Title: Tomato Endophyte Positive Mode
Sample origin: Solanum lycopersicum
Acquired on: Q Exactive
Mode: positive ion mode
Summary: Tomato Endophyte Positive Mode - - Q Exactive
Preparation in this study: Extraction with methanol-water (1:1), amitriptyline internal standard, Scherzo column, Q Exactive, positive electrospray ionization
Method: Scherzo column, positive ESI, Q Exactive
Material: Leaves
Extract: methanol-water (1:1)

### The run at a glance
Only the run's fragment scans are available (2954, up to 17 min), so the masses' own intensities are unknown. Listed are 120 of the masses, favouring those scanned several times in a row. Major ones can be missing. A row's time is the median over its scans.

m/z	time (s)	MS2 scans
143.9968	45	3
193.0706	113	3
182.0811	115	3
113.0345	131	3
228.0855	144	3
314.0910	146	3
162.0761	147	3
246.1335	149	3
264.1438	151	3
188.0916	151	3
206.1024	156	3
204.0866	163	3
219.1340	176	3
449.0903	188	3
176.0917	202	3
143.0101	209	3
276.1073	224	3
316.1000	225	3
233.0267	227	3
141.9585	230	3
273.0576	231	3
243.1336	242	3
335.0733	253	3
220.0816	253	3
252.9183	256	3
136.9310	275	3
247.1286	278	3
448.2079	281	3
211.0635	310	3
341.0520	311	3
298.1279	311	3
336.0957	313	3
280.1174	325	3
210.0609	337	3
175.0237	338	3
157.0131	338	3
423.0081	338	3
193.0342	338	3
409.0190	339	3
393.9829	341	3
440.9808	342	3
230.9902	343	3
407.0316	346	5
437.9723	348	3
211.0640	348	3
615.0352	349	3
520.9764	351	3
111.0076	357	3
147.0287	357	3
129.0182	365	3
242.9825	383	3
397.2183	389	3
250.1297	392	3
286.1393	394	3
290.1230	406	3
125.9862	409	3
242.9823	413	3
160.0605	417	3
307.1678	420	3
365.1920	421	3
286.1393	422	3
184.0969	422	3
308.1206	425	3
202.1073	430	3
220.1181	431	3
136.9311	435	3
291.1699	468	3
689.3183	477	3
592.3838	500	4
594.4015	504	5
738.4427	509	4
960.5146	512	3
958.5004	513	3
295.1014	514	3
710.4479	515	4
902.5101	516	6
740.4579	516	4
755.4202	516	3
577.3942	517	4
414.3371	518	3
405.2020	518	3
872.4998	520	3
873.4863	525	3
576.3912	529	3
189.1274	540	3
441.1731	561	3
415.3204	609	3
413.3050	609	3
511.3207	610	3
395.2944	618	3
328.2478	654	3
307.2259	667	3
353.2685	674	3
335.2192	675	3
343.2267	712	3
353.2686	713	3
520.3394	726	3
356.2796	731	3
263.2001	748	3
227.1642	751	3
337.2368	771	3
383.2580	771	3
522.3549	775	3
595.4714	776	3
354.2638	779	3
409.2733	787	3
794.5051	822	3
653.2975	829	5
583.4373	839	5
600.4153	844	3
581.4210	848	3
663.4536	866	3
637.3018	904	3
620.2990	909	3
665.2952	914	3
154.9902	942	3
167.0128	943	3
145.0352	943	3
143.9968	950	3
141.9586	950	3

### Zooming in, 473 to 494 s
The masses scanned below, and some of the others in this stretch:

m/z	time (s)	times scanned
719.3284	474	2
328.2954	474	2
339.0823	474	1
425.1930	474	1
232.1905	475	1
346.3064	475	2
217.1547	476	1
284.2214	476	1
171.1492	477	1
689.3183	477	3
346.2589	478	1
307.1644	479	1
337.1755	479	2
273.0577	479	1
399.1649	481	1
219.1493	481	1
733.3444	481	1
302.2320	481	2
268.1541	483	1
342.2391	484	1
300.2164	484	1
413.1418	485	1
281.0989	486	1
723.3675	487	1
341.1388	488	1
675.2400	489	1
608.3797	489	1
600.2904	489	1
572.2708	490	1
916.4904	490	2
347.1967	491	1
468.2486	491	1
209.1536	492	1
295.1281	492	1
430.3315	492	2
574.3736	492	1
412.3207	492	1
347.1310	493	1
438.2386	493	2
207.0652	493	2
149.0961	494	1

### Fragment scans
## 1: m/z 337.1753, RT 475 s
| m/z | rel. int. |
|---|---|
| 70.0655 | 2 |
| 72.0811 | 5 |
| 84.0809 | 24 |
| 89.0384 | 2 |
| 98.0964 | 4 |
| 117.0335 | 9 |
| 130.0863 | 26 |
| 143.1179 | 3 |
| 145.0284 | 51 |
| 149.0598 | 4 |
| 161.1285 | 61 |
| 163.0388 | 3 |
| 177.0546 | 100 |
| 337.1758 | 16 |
C17H25N2O5+; most likely C17H24N2O5 as [M+H]+. No structure assigned.
Possible structures for C17H24N2O5 [M+H]+ (probability): 9% CNC(CCCCNC(=O)C=Cc1ccc(O)c(OC)c1)C(=O)O (in silico) | 6% CNCCCCC(NC(=O)C=Cc1ccc(O)c(OC)c1)C(=O)O (in silico) | 85% not listed
Peak assignments: 337.1758 C17H25N2O5+ (precursor) | 177.0546 C10H9O3+ | 161.1285 C7H17N2O2+ | 145.0284 C9H5O2+ | 130.0863 C6H12NO2+ | 117.0335 C8H5O+ | 84.0809 C5H10N+ | 72.0811 C4H10N+

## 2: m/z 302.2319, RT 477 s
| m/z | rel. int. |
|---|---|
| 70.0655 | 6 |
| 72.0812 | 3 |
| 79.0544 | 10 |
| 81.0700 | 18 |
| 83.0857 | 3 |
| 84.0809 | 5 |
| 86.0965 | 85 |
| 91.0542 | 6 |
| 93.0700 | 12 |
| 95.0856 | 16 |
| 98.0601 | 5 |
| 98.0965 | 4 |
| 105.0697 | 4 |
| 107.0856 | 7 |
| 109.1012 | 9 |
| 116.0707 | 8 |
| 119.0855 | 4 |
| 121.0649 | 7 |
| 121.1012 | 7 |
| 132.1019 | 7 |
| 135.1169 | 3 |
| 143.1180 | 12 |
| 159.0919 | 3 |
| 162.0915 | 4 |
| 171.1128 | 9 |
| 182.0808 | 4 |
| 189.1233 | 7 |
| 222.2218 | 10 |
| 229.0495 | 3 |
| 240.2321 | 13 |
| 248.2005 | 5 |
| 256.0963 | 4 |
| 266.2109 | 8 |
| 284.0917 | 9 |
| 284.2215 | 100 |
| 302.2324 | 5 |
C16H32NO4+; most likely C16H31NO4 as [M+H]+. No structure assigned.
Possible structures for C16H31NO4 [M+H]+ (probability): 18% CC1NC(CCCCCCCC(O)CC(=O)O)CCC1O (in silico) | 82% not listed
Peak assignments: 302.2324 C16H32NO4+ (precursor) | 284.2215 C16H30NO3+ (loss of H2O) | 266.2109 C16H28NO2+ (loss of 2 H2O) | 248.2005 C16H26NO+ (loss of 3 H2O) | 240.2321 C15H30NO+ (loss of CH2O3) | 222.2218 C15H28N+ (loss of CH4O4) | 132.1019 C6H14NO2+ | 121.1012 C9H13+ | 121.0649 C8H9O+ | 119.0855 C9H11+ | 116.0707 C5H10NO2+ | 109.1012 C8H13+ | 107.0856 C8H11+ | 98.0601 C5H8NO+ | 95.0856 C7H11+ | 93.0700 C7H9+ | 91.0542 C7H7+ | 86.0965 C5H12N+ | 84.0809 C5H10N+ | 81.0700 C6H9+ | 79.0544 C6H7+ | 70.0655 C4H8N+

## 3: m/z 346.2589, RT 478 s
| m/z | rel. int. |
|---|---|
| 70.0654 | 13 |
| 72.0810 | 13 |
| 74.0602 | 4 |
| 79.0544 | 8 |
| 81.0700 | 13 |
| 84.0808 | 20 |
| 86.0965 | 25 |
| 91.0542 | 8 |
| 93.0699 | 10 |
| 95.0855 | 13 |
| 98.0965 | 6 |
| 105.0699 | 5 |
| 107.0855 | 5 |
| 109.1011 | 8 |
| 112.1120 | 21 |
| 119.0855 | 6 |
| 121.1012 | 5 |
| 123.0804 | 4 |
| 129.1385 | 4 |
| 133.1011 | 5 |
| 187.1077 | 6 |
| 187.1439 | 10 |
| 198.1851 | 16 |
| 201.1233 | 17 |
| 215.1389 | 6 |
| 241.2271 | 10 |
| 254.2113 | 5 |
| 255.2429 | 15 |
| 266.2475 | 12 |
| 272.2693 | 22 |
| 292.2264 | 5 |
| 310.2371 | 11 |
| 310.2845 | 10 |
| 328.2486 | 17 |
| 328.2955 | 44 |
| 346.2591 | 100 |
Ion formula probably C18H36NO5+.
Peak assignments: 346.2591 C18H36NO5+ (precursor) | 328.2486 C18H34NO4+ (loss of H2O) | 310.2371 C18H32NO3+ (loss of 2 H2O) | 292.2264 C18H30NO2+ (loss of 3 H2O) | 266.2475 C17H32NO+ (loss of CH4O4) | 254.2113 C15H28NO2+ (loss of C3H8O3) | 198.1851 C12H24NO+ | 133.1011 C10H13+ | 123.0804 C8H11O+ | 121.1012 C9H13+ | 119.0855 C9H11+ | 112.1120 C7H14N+ | 109.1011 C8H13+ | 107.0855 C8H11+ | 105.0699 C8H9+ | 98.0965 C6H12N+ | 95.0855 C7H11+ | 93.0699 C7H9+ | 91.0542 C7H7+ | 86.0965 C5H12N+ | 84.0808 C5H10N+ | 81.0700 C6H9+ | 79.0544 C6H7+ | 74.0602 C3H8NO+ | 72.0810 C4H10N+ | 70.0654 C4H8N+

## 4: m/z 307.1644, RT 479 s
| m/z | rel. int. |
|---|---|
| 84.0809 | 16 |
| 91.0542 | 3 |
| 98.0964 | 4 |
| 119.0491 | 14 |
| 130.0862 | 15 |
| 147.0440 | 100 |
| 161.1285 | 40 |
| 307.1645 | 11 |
C16H23N2O4+; most likely C16H22N2O4 as [M+H]+. No structure assigned.
Peak assignments: 307.1645 C16H23N2O4+ (precursor) | 161.1285 C7H17N2O2+ | 147.0440 C9H7O2+ | 130.0862 C6H12NO2+ | 119.0491 C8H7O+ | 98.0964 C6H12N+ | 84.0809 C5H10N+

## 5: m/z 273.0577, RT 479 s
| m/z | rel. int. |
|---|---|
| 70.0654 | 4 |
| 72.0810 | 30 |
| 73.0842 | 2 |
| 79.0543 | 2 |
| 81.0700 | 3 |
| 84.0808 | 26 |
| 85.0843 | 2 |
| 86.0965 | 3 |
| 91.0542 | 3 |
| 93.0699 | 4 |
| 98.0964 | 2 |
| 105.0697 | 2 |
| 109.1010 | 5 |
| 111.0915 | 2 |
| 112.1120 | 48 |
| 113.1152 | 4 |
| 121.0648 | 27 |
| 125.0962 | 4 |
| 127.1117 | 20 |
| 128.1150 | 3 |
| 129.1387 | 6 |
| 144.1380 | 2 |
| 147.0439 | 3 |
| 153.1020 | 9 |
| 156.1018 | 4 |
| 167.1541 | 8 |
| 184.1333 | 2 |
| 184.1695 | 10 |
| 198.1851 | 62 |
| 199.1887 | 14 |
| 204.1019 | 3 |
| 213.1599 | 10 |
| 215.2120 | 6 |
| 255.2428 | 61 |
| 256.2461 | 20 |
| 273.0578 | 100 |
Small ions: 121.0648 C8H9O+, 93.0699 C7H9+, 91.0542 C7H7+, 72.0810 C4H10N+, 70.0654 C4H8N+.

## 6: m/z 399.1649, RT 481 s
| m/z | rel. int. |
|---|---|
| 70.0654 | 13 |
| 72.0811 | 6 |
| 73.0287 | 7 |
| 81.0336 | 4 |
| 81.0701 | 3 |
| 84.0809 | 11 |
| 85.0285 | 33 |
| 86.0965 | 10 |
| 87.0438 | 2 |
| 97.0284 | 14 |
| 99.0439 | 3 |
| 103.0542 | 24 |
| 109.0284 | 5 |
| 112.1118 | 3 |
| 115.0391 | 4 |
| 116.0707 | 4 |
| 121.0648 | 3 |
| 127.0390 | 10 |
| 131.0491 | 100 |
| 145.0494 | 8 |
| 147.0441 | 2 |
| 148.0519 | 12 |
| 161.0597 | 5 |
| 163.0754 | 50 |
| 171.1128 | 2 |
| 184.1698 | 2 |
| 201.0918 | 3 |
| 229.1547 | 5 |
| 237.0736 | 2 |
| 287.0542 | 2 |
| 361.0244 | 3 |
Small ions: 127.0390 C6H7O3+, 109.0284 C6H5O2+, 103.0542 C8H7+, 97.0284 C5H5O2+, 86.0965 C5H12N+, 85.0285 C4H5O2+, 84.0809 C5H10N+, 73.0287 C3H5O2+, 72.0811 C4H10N+, 70.0654 C4H8N+.

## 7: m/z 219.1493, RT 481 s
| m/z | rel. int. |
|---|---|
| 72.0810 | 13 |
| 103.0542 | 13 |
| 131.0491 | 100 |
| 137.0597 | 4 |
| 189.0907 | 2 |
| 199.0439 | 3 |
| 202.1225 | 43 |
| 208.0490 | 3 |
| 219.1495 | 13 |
[M+H]+ of C13H18N2O; best candidate, uncertain: Cinnamoyl putrescin, NCCCCNC(=O)C=Cc1ccccc1.
Possible structures for C13H18N2O [M+H]+ (probability): 67% Cinnamoyl putrescin, NCCCCNC(=O)C=Cc1ccccc1 | 33% not listed
Peak assignments: 219.1495 C13H19N2O+ (precursor) | 202.1225 C13H16NO+ (loss of NH3) | 131.0491 C9H7O+ (loss of C4H12N2) | 103.0542 C8H7+ | 72.0810 C4H10N+

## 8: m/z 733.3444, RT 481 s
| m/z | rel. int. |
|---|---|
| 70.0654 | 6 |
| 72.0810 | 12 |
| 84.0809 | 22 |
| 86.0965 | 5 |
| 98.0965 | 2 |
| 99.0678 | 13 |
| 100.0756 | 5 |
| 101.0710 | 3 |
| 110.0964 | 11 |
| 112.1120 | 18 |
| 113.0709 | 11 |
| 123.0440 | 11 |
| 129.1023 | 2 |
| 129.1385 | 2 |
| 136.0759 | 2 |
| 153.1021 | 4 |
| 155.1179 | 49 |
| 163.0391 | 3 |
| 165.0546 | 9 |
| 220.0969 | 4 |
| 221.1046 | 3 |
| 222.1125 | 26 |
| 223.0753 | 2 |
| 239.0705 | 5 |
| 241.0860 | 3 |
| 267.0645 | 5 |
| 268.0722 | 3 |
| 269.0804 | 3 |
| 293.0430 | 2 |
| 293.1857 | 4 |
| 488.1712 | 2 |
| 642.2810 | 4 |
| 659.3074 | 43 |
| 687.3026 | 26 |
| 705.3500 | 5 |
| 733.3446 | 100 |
Mass differences fit CO to 705.3500, C2H6O to 687.3026. Small ions: 155.1179 C8H15N2O+, 153.1021 C8H13N2O+, 123.0440 C7H7O2+, 113.0709 C5H9N2O+, 112.1120 C7H14N+, 110.0964 C7H12N+, 101.0710 C4H9N2O+, 100.0756 C5H10NO+, 86.0965 C5H12N+, 84.0809 C5H10N+, 72.0810 C4H10N+, 70.0654 C4H8N+.

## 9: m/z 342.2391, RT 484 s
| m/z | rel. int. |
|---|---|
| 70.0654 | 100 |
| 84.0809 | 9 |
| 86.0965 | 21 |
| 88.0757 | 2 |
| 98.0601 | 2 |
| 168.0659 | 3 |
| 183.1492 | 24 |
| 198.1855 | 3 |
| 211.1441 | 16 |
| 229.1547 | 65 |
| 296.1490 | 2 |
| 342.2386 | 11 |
Putatively diprotin A (C17H31N3O4, [M+H]+): CCC(C)C(N)C(=O)N1CCCC1C(=O)NC(C(=O)O)C(C)CC Isomers are not excluded.
Peak assignments: 342.2386 C17H32N3O4+ (precursor) | 229.1547 C11H21N2O3+ | 211.1441 C11H19N2O2+ | 183.1492 C10H19N2O+ | 98.0601 C5H8NO+ | 86.0965 C5H12N+ | 70.0654 C4H8N+

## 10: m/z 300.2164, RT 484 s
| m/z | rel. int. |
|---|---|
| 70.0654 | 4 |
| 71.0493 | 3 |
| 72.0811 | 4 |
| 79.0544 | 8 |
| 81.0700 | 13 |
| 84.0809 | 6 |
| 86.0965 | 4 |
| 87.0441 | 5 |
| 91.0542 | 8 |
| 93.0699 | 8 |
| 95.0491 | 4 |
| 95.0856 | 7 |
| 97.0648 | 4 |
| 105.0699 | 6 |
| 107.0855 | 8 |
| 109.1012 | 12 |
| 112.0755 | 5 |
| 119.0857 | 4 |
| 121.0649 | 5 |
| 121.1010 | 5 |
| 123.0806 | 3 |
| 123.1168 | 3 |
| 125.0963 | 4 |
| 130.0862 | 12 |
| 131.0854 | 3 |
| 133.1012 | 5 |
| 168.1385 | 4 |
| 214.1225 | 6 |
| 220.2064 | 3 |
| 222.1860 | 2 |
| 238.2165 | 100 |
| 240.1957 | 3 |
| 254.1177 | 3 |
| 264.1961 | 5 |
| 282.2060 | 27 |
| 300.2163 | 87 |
Ion formula C16H30NO4+; adduct and structure open.
Peak assignments: 300.2163 C16H30NO4+ (precursor) | 282.2060 C16H28NO3+ (loss of H2O) | 264.1961 C16H26NO2+ (loss of 2 H2O) | 238.2165 C15H28NO+ (loss of CH2O3) | 133.1012 C10H13+ | 130.0862 C6H12NO2+ | 121.1010 C9H13+ | 121.0649 C8H9O+ | 119.0857 C9H11+ | 112.0755 C6H10NO+ | 109.1012 C8H13+ | 107.0855 C8H11+ | 105.0699 C8H9+ | 97.0648 C6H9O+ | 95.0856 C7H11+ | 93.0699 C7H9+ | 91.0542 C7H7+ | 87.0441 C4H7O2+ | 84.0809 C5H10N+ | 81.0700 C6H9+ | 79.0544 C6H7+ | 70.0654 C4H8N+

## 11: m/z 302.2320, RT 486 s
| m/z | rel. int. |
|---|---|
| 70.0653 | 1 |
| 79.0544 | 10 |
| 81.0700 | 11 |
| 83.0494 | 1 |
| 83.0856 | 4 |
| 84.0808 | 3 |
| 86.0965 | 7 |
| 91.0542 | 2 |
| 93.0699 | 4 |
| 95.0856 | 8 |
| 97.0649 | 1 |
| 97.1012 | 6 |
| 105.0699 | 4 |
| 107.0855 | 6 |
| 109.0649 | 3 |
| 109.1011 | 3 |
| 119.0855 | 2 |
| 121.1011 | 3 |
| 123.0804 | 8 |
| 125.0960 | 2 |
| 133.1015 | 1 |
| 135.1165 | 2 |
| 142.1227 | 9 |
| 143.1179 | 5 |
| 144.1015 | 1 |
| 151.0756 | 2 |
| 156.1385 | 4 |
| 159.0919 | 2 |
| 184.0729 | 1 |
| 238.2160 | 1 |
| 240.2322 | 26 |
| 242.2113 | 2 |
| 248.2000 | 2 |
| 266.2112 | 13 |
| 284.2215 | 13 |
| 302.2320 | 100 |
Ion formula probably C16H32NO4+. This scan alone may not settle the call.
Possible structures for C16H31NO4 [M+H]+ (probability): 15% CC1NC(CCCCCCCC(O)CC(=O)O)CCC1O (in silico) | 85% not listed
Peak assignments: 302.2320 C16H32NO4+ (precursor) | 284.2215 C16H30NO3+ (loss of H2O) | 266.2112 C16H28NO2+ (loss of 2 H2O) | 248.2000 C16H26NO+ (loss of 3 H2O) | 242.2113 C14H28NO2+ (loss of C2H4O2) | 240.2322 C15H30NO+ (loss of CH2O3) | 238.2160 C15H28NO+ (loss of CH2O2 + H2O) | 156.1385 C9H18NO+ | 151.0756 C9H11O2+ | 144.1015 C7H14NO2+ | 142.1227 C8H16NO+ | 135.1165 C10H15+ | 133.1015 C10H13+ | 125.0960 C8H13O+ | 123.0804 C8H11O+ | 121.1011 C9H13+ | 119.0855 C9H11+ | 109.1011 C8H13+ | 109.0649 C7H9O+ | 107.0855 C8H11+ | 105.0699 C8H9+ | 97.1012 C7H13+ | 97.0649 C6H9O+ | 95.0856 C7H11+ | 93.0699 C7H9+ | 91.0542 C7H7+ | 86.0965 C5H12N+ | 84.0808 C5H10N+ | 83.0856 C6H11+ | 83.0494 C5H7O+ | 81.0700 C6H9+ | 79.0544 C6H7+ | 70.0653 C4H8N+

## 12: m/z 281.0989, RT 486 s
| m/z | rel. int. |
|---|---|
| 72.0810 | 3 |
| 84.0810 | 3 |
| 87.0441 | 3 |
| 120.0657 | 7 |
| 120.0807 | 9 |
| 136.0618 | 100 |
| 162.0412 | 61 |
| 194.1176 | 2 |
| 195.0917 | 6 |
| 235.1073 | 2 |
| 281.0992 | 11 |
[M+H]+ of C10H12N6O4; best candidate, uncertain: 3-hydroxy-2-(7H-purin-6-ylcarbamoylamino)butanoic acid, CC(O)C(NC(=O)Nc1ncnc2nc[nH]c12)C(=O)O.
Possible structures for C10H12N6O4 [M+H]+ (probability): 65% 3-hydroxy-2-(7H-purin-6-ylcarbamoylamino)butanoic acid, CC(O)C(NC(=O)Nc1ncnc2nc[nH]c12)C(=O)O | 35% not listed
Peak assignments: 281.0992 C10H13N6O4+ (precursor) | 162.0412 C6H4N5O+ | 136.0618 C5H6N5+ | 120.0657 C4H10NO3+

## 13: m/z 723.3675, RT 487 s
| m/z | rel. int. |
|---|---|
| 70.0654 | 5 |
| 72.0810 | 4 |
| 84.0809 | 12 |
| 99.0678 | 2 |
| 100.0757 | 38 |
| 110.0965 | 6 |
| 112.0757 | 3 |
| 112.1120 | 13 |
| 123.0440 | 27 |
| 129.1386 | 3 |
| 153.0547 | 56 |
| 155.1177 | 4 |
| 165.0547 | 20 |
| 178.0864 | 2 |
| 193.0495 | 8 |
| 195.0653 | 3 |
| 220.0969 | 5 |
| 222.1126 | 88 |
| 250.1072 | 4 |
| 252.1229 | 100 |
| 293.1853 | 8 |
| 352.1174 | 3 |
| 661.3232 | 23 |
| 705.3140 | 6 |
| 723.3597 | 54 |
Small ions: 153.0547 C8H9O3+, 123.0440 C7H7O2+, 112.1120 C7H14N+, 110.0965 C7H12N+, 100.0757 C5H10NO+, 84.0809 C5H10N+.

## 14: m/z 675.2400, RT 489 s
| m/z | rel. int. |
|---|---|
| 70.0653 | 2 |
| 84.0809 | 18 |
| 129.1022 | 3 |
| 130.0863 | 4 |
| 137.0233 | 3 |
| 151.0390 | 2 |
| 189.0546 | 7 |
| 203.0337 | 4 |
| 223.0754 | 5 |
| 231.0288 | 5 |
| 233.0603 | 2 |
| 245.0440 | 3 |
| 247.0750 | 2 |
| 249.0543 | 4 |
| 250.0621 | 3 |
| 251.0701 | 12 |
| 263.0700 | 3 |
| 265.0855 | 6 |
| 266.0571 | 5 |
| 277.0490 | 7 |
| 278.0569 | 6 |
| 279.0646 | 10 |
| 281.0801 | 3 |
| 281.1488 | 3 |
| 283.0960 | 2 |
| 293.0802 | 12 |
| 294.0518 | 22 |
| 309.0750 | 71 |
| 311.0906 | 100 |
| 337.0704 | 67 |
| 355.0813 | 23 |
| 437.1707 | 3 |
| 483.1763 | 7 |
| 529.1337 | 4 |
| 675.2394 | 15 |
Small ions: 84.0809 C5H10N+. Tentative formulas, best first: C32H39N2O14+ 0.26.

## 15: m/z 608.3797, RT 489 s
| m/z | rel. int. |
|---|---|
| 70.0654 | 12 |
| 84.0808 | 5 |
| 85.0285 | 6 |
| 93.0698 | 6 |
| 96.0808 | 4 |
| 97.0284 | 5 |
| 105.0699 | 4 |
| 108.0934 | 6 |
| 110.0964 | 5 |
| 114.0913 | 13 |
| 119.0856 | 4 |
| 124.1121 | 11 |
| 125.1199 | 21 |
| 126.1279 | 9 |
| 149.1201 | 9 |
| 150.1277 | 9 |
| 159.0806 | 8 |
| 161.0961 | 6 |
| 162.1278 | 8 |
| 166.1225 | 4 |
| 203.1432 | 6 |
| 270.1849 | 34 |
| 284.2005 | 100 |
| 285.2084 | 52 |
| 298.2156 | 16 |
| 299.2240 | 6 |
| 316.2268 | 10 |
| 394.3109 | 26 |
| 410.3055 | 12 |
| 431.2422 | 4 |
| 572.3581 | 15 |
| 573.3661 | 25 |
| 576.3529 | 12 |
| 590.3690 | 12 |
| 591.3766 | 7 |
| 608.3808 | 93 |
Ion formula probably C33H54NO9+. This scan alone may not settle the call.
Peak assignments: 608.3808 C33H54NO9+ (precursor) | 590.3690 C33H52NO8+ (loss of H2O) | 576.3529 C32H50NO8+ (loss of CH4O) | 573.3661 C33H51NO7+• | 572.3581 C33H50NO7+ (loss of 2 H2O) | 410.3055 C27H40NO2+ | 394.3109 C27H40NO+ | 316.2268 C20H30NO2+ | 298.2156 C20H28NO+ | 285.2084 C19H27NO+• | 284.2005 C19H26NO+ | 270.1849 C18H24NO+ | 203.1432 C14H19O+ | 166.1225 C10H16NO+ | 162.1278 C11H16N+ | 161.0961 C11H13O+ | 159.0806 C11H11O+ | 150.1277 C10H16N+ | 126.1279 C8H16N+ | 124.1121 C8H14N+ | 119.0856 C9H11+ | 114.0913 C6H12NO+ | 110.0964 C7H12N+ | 97.0284 C5H5O2+ | 96.0808 C6H10N+ | 93.0698 C7H9+ | 85.0285 C4H5O2+ | 84.0808 C5H10N+ | 70.0654 C4H8N+

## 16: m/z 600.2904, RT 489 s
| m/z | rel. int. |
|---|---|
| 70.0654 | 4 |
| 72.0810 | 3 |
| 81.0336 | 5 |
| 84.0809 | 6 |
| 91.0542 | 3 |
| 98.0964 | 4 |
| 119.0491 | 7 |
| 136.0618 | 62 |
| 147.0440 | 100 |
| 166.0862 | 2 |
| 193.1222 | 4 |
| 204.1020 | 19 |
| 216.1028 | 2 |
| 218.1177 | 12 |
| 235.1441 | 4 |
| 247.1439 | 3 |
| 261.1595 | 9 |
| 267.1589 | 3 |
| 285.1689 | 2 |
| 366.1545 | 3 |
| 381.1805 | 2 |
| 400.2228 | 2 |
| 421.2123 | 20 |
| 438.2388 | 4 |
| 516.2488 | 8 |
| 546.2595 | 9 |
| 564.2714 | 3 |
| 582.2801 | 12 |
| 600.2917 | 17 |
C31H42N3O9+; most likely C31H41N3O9 as [M+H]+. No structure assigned.
Peak assignments: 600.2917 C31H42N3O9+ (precursor) | 582.2801 C31H40N3O8+ (loss of H2O) | 546.2595 C31H36N3O6+ (loss of 3 H2O) | 516.2488 C30H34N3O5+ | 421.2123 C25H29N2O4+ | 261.1595 C15H21N2O2+ | 218.1177 C13H16NO2+ | 204.1020 C12H14NO2+ | 193.1222 C12H17O2+ | 147.0440 C9H7O2+ | 119.0491 C8H7O+ | 84.0809 C5H10N+ | 81.0336 C5H5O+ | 70.0654 C4H8N+

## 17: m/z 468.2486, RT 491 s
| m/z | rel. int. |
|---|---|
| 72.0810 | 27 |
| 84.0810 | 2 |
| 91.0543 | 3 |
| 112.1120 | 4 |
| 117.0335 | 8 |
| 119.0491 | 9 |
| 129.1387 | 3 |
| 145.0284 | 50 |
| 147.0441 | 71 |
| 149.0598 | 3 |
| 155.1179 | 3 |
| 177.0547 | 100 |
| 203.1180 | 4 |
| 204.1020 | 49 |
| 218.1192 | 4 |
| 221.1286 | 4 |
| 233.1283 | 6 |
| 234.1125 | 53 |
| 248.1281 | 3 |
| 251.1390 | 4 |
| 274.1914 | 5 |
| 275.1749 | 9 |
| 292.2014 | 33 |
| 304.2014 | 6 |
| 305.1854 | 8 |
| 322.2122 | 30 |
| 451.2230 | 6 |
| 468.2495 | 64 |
C26H34N3O5+; most likely C26H33N3O5 as [M+H]+. No structure assigned.
Possible structures for C26H33N3O5 [M+H]+ (probability): 18% COc1cc(C=CC(=O)N(CCCCN)CCCNC(=O)C=Cc2ccc(O)cc2)ccc1O | 10% COc1cc(C=CC(=O)NCCCN(CCCCN)C(=O)C=Cc2ccc(O)cc2)ccc1O | 4% COc1cc(C=CC(=O)NCCCCNCCCNC(=O)C=Cc2ccc(O)cc2)ccc1O | 4% COc1cc(C=CC(=O)NCCCNCCCCNC(=O)C=Cc2ccc(O)cc2)ccc1O | 64% not listed
Peak assignments: 468.2495 C26H34N3O5+ (precursor) | 451.2230 C26H31N2O5+ (loss of NH3) | 322.2122 C17H28N3O3+ | 305.1854 C17H25N2O3+ | 304.2014 C17H26N3O2+ | 292.2014 C16H26N3O2+ | 275.1749 C16H23N2O2+ | 274.1914 C16H24N3O+ | 234.1125 C13H16NO3+ | 233.1283 C13H17N2O2+ | 221.1286 C12H17N2O2+ | 204.1020 C12H14NO2+ | 177.0547 C10H9O3+ | 147.0441 C9H7O2+ | 145.0284 C9H5O2+ | 119.0491 C8H7O+ | 117.0335 C8H5O+ | 112.1120 C7H14N+ | 72.0810 C4H10N+

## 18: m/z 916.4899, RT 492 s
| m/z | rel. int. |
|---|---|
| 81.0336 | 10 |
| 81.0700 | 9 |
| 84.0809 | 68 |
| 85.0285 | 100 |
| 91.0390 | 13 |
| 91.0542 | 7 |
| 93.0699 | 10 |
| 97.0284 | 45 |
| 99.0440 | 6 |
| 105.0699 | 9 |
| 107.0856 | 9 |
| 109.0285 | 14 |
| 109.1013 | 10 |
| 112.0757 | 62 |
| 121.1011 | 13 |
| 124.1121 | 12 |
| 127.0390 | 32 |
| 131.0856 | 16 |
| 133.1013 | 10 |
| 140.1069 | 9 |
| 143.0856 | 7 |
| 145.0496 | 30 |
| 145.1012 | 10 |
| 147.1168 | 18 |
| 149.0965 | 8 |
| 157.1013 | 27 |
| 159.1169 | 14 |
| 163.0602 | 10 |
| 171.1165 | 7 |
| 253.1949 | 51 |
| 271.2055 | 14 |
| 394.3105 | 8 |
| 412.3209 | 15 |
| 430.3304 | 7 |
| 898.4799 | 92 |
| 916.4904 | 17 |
C45H74NO18+; most likely C45H73NO18 as [M+H]+. No structure assigned. Likely class: Steroids and steroid derivatives.
Possible structures for C45H73NO18 [M+H]+ (probability): 13% CC1CNC2(OC3CC4C5CC=C6CC(OC7OC(CO)C(OC8OC(CO)C(O)C(O)C8OC8OC(CO)C(O)C(O)C8O)C(O)C7O)CCC6(C)C5CCC4(C)C3C2C)C(O)C1 (in silico) | 87% not listed
Peak assignments: 916.4904 C45H74NO18+ (precursor) | 898.4799 C45H72NO17+ (loss of H2O) | 430.3304 C27H44NO3+ | 412.3209 C27H42NO2+ | 394.3105 C27H40NO+ | 271.2055 C19H27O+ | 253.1949 C19H25+ | 171.1165 C13H15+ | 163.0602 C6H11O5+ | 159.1169 C12H15+ | 157.1013 C12H13+ | 149.0965 C10H13O+ | 147.1168 C11H15+ | 145.1012 C11H13+ | 145.0496 C6H9O4+ | 143.0856 C11H11+ | 140.1069 C8H14NO+ | 133.1013 C10H13+ | 131.0856 C10H11+ | 127.0390 C6H7O3+ | 124.1121 C8H14N+ | 121.1011 C9H13+ | 112.0757 C6H10NO+ | 109.1013 C8H13+ | 109.0285 C6H5O2+ | 107.0856 C8H11+ | 105.0699 C8H9+ | 99.0440 C5H7O2+ | 97.0284 C5H5O2+ | 93.0699 C7H9+ | 91.0542 C7H7+ | 91.0390 C3H7O3+ | 85.0285 C4H5O2+ | 84.0809 C5H10N+ | 81.0700 C6H9+ | 81.0336 C5H5O+

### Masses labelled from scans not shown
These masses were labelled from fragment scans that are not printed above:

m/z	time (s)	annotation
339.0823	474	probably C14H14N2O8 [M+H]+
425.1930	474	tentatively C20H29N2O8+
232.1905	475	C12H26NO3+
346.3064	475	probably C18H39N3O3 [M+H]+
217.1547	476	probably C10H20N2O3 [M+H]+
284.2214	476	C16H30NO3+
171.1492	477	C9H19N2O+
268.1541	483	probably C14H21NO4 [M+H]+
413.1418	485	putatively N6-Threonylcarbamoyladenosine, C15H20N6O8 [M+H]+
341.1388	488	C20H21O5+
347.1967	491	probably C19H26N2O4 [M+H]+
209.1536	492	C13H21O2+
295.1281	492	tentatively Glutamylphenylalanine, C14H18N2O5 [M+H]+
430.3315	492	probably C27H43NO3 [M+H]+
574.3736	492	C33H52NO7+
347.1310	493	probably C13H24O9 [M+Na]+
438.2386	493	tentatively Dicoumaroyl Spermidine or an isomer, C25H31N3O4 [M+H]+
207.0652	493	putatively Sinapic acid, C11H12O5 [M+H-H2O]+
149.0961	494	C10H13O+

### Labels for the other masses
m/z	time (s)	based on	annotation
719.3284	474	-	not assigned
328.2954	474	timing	probably [M+H-H2O]+ of the molecule that gives 346.3064 (C18H39N3O3)
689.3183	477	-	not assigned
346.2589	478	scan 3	tentatively C18H36NO5+
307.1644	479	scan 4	probably C16H22N2O4 [M+H]+
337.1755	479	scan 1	probably C17H24N2O5 [M+H]+
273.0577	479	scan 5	not assigned
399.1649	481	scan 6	not assigned
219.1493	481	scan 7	tentatively Cinnamoyl putrescin, C13H18N2O [M+H]+
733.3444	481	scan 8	not assigned
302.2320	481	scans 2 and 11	probably C16H31NO4 [M+H]+
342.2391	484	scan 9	putatively diprotin A or an isomer, C17H31N3O4 [M+H]+
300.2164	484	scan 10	C16H30NO4+
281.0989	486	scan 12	tentatively 3-hydroxy-2-(7H-purin-6-ylcarbamoylamino)butanoic acid, C10H12N6O4 [M+H]+
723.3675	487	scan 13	not assigned
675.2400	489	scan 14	not assigned
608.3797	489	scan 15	tentatively C33H54NO9+
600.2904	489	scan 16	probably C31H41N3O9 [M+H]+
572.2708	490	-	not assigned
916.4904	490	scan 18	probably C45H73NO18 [M+H]+
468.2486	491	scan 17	probably C26H33N3O5 [M+H]+
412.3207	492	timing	probably [M+H-H2O]+ of the molecule that gives 430.3315 (C27H43NO3)

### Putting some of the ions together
- At 475 s, 2 masses probably come from one molecule, C18H39N3O3: 346.3064 [M+H]+ and 328.2954 [M+H-H2O]+.
- At 492 s, 2 masses probably come from one molecule, C27H43NO3: 430.3315 [M+H]+ and 412.3207 [M+H-H2O]+.